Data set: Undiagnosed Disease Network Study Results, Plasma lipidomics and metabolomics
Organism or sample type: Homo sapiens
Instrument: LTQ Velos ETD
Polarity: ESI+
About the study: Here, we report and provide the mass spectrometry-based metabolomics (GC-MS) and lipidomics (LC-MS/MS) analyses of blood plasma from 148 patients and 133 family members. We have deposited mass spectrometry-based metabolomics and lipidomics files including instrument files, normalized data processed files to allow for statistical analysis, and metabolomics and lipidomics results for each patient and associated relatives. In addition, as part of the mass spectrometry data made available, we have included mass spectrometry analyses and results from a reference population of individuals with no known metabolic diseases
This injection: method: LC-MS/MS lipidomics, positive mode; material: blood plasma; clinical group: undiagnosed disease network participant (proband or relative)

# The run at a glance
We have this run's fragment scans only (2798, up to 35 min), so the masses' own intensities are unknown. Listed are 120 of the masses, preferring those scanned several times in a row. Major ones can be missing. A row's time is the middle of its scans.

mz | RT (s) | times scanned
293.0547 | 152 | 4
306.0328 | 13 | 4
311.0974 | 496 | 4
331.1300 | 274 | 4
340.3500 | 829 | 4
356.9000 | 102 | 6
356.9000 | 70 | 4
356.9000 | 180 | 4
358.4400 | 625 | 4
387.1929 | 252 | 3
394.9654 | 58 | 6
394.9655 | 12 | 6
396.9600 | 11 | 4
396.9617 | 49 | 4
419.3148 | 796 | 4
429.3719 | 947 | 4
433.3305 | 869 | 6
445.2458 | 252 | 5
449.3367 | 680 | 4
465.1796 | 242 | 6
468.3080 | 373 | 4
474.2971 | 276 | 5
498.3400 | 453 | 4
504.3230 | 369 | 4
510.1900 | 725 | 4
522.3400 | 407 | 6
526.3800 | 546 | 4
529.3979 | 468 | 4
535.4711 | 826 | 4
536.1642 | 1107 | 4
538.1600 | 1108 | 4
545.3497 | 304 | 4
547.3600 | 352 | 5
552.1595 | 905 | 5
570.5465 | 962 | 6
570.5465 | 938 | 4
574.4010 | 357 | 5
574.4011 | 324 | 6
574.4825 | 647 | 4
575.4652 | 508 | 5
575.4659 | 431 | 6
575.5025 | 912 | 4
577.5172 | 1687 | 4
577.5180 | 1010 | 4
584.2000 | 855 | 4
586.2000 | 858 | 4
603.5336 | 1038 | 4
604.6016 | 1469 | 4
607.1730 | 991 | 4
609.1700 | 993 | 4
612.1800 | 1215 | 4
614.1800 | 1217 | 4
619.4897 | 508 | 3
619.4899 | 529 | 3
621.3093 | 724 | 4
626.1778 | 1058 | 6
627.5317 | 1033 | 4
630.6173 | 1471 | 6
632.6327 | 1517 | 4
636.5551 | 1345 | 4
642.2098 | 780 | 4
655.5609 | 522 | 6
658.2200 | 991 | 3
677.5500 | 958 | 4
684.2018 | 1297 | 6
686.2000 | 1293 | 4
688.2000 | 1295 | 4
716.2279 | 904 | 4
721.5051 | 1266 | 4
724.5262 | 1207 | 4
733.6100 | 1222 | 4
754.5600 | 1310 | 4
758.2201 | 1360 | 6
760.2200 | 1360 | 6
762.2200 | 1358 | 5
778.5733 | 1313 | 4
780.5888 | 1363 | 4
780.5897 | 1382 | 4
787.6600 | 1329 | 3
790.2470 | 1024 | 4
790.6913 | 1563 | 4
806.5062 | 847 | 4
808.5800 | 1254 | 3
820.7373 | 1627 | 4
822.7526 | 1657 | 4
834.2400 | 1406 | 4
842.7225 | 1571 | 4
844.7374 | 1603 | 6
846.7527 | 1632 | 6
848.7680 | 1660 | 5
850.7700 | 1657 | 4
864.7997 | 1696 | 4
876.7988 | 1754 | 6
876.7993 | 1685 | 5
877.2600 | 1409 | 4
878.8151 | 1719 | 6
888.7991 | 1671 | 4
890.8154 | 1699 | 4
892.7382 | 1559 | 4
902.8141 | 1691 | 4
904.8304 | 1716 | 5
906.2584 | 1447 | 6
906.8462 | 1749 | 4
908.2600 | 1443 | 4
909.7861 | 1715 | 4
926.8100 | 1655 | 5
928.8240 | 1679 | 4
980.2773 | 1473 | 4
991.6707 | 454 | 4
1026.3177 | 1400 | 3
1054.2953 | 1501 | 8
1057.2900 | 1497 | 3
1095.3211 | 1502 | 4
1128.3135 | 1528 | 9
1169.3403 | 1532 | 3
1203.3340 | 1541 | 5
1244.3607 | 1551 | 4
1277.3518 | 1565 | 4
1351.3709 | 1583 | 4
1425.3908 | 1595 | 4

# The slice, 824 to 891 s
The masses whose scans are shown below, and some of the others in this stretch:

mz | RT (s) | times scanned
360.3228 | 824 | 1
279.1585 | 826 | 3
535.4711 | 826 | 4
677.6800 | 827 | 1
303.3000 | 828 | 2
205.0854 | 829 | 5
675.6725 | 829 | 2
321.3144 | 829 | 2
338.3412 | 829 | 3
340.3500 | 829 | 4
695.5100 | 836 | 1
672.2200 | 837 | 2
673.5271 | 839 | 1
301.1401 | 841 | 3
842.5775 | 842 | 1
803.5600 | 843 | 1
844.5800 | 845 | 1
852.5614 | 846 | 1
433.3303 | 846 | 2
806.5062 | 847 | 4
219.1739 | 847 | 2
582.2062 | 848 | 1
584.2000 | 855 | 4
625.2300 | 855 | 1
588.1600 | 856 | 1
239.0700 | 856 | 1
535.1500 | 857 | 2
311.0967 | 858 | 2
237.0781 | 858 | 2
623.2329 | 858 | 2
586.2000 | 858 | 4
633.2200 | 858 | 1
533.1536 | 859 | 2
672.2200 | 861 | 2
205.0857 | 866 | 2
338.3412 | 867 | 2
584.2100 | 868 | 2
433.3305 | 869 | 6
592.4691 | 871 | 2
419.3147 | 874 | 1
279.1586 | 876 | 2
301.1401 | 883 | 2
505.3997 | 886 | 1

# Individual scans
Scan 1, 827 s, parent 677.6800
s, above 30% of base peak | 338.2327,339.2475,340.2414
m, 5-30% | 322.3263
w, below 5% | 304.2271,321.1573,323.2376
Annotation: Best ion formula, uncertain: C44H87N2O2+. The selected precursor is its M+2 isotope peak.

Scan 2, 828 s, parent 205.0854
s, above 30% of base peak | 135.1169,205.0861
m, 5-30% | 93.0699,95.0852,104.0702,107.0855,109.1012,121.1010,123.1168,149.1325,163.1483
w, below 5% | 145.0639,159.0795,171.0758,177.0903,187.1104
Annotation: Ion formula C12H13O3+; adduct and structure open.

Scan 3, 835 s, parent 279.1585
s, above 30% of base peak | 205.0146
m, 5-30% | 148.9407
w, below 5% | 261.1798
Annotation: Best ion formula, uncertain: C16H23O4+. Some main peaks are unassigned, so the spectrum may be mixed.

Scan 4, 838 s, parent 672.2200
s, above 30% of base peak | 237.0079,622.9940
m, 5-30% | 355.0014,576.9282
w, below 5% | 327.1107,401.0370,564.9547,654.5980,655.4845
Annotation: Reads as siloxane background ion. A better scan would help confirm this. Estimated probability 0.93.

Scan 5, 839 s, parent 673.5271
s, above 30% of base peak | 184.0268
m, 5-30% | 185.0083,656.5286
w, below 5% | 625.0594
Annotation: Best ion formula, uncertain: C37H74N2O6P+. A better scan would help confirm this.

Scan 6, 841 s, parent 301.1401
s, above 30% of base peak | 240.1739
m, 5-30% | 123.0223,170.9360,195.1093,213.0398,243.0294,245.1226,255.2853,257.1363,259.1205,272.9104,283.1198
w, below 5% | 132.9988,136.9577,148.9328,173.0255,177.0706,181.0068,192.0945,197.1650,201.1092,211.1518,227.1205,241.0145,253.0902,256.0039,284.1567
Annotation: Best ion formula, uncertain: C16H22NaO4+. A better scan would help confirm this. Some main peaks are unassigned, so the spectrum may be mixed.

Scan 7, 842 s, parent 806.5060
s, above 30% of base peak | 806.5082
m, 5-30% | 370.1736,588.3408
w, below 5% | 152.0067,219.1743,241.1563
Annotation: Tentatively CC(C)Cc1cc(Cn2c(=O)n(Cc3cc(CC(C)C)c(O)c(C(C)(C)C)c3)c(=O)n(Cc3cc(CC(C)C)c(O)c(C(C)(C)C)c3)c2=O)cc(C(C)(C)C)c1O or a related isomer (C48H69N3O6, [M+Na]+). Estimated probability 0.51.
Peaks: m/z 152.0067 C3H3N3NaO3+; m/z 219.1743 C15H23O+; m/z 241.1563 C15H22NaO+; m/z 370.1736 C18H25N3NaO4+; m/z 806.5082 C48H69N3NaO6+ (precursor)

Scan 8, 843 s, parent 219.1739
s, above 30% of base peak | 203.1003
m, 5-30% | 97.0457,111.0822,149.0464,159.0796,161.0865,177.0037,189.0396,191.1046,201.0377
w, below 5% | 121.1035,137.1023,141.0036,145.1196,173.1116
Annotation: Best ion formula, uncertain: C15H23O+. A better scan would help confirm this. Some main peaks are unassigned, so the spectrum may be mixed.

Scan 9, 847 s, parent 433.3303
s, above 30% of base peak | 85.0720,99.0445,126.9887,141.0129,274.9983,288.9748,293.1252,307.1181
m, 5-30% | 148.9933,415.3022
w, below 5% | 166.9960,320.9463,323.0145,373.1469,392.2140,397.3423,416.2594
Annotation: Best ion formula, uncertain: C27H45O4+. Some main peaks are unassigned, so the spectrum may be mixed.

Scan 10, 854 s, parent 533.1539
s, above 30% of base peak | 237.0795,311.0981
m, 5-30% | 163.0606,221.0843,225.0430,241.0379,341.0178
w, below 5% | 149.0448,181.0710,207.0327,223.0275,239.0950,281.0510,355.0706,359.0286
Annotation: Tentative formulas, best first: C20H29N4O11S+ 0.30.

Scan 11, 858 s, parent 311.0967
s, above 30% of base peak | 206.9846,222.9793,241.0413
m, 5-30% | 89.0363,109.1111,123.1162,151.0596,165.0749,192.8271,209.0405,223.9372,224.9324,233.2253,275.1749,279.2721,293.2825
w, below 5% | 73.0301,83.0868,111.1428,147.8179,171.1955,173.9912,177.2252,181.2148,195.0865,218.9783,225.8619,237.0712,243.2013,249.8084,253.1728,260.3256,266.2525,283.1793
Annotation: Reads as siloxane background ion. A better scan would help confirm this. Estimated probability 0.93.

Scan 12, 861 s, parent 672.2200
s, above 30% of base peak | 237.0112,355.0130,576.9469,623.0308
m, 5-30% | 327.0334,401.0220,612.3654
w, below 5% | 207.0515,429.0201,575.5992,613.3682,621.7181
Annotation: Reads as siloxane background ion. A better scan would help confirm this. Estimated probability 0.93.

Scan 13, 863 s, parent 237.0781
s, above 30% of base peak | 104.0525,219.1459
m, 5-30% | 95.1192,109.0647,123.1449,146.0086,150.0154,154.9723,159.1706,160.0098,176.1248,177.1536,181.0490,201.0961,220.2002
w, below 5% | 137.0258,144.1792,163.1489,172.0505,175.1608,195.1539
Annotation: Best ion formula, uncertain: C12H14ClN2O+. A better scan would help confirm this. Some main peaks are unassigned, so the spectrum may be mixed.

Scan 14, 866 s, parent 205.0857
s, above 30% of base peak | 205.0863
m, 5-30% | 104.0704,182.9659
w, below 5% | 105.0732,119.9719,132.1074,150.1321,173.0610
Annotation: Best ion formula, uncertain: C12H13O3+. A better scan would help confirm this.

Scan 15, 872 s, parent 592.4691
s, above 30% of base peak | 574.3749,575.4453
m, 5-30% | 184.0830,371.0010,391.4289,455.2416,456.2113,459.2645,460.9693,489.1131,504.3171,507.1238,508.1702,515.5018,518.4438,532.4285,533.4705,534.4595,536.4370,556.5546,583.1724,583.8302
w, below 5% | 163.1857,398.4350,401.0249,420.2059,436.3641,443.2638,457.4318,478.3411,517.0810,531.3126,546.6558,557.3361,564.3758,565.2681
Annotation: Ion formula C32H67NO6P+; adduct and structure open. A better scan would help confirm this. Some main peaks are unassigned, so the spectrum may be mixed.

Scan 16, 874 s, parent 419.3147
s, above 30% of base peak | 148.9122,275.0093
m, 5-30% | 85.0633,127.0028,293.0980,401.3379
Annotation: Ion formula C26H43O4+; adduct and structure open. A better scan would help confirm this. Some main peaks are unassigned, so the spectrum may be mixed.

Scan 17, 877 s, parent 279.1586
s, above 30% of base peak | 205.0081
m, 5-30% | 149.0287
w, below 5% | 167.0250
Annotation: Best ion formula, uncertain: C16H23O4+. Some main peaks are unassigned, so the spectrum may be mixed.

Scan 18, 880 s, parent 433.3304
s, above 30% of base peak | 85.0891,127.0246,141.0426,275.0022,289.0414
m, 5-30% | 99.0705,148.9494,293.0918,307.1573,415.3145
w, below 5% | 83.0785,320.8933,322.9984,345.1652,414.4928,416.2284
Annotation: Best ion formula, uncertain: C27H45O4+. A better scan would help confirm this. Some main peaks are unassigned, so the spectrum may be mixed.

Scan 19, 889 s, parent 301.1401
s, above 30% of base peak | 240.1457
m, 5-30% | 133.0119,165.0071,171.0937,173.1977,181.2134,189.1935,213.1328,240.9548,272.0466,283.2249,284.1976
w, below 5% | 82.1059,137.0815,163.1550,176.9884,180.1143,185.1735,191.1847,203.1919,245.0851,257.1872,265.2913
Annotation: Ion formula C16H22NaO4+; adduct and structure open. This ion alone may not settle the call. Some main peaks are unassigned, so the spectrum may be mixed.

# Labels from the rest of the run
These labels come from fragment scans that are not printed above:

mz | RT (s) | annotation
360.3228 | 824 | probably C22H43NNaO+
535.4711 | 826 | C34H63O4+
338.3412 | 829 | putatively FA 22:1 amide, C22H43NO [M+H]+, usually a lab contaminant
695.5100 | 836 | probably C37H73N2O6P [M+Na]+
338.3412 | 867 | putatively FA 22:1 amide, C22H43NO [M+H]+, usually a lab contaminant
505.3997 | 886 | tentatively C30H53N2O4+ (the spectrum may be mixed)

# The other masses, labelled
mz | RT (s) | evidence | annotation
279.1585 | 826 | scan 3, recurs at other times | tentatively C16H23O4+ (the spectrum may be mixed) (perhaps background, or a peak's tail)
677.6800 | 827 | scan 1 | perhaps an isotope peak of C44H87N2O2+
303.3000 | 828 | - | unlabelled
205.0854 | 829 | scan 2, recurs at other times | probably C12H13O3+ (perhaps background, or a peak's tail)
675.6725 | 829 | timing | probably [2M+H]+ of the molecule that gives 338.3412 (putatively FA 22:1 amide), usually a lab contaminant
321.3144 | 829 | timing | probably [M+H-NH3]+ of the molecule that gives 338.3412 (putatively FA 22:1 amide), usually a lab contaminant
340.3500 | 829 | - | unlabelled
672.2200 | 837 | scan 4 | probably a siloxane background ion
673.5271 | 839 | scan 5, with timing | probably [M+H]+ of the molecule that gives 695.5100 (C37H73N2O6P)
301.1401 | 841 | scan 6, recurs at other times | tentatively C16H22NaO4+ (the spectrum may be mixed) (perhaps background, or a peak's tail)
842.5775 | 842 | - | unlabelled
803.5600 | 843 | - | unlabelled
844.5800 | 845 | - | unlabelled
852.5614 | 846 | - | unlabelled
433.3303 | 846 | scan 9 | tentatively C27H45O4+ (the spectrum may be mixed)
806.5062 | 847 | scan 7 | tentatively CC(C)Cc1cc(Cn2c(=O)n(Cc3cc(CC(C)C)c(O)c(C(C)(C)C)c3)c(=O)n(Cc3cc(CC(C)C)c(O)c(C(C)(C)C)c3)c2=O)cc(C(C)(C)C)c1O or an isomer, C48H69N3O6 [M+Na]+, usually a lab contaminant
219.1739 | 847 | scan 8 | tentatively C15H23O+ (the spectrum may be mixed)
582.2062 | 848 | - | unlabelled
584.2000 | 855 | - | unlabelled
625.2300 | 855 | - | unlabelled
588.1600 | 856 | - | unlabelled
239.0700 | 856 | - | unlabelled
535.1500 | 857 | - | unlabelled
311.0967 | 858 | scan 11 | probably a siloxane background ion
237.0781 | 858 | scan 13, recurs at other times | tentatively C12H14ClN2O+ (the spectrum may be mixed) (perhaps background, or a peak's tail)
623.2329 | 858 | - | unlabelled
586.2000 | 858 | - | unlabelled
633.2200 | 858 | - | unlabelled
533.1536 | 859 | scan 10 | unlabelled
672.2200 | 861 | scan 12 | probably a siloxane background ion
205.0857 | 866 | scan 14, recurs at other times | tentatively C12H13O3+ (perhaps background, or a peak's tail)
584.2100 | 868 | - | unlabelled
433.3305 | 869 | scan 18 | tentatively C27H45O4+ (the spectrum may be mixed)
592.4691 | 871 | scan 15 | probably C32H67NO6P+ (the spectrum may be mixed)
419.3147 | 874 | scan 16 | probably C26H43O4+ (the spectrum may be mixed)
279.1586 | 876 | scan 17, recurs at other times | tentatively C16H23O4+ (the spectrum may be mixed) (perhaps background, or a peak's tail)
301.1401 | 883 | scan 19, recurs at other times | probably C16H22NaO4+ (the spectrum may be mixed) (perhaps background, or a peak's tail)

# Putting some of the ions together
- At 829 s, 3 masses probably come from one molecule, putatively FA 22:1 amide (C22H43NO), usually a lab contaminant: 338.3412 [M+H]+, 675.6725 [2M+H]+ and 321.3144 [M+H-NH3]+.
- At 836 s, 2 masses probably come from one molecule, C37H73N2O6P: 695.5100 [M+Na]+ and 673.5271 [M+H]+.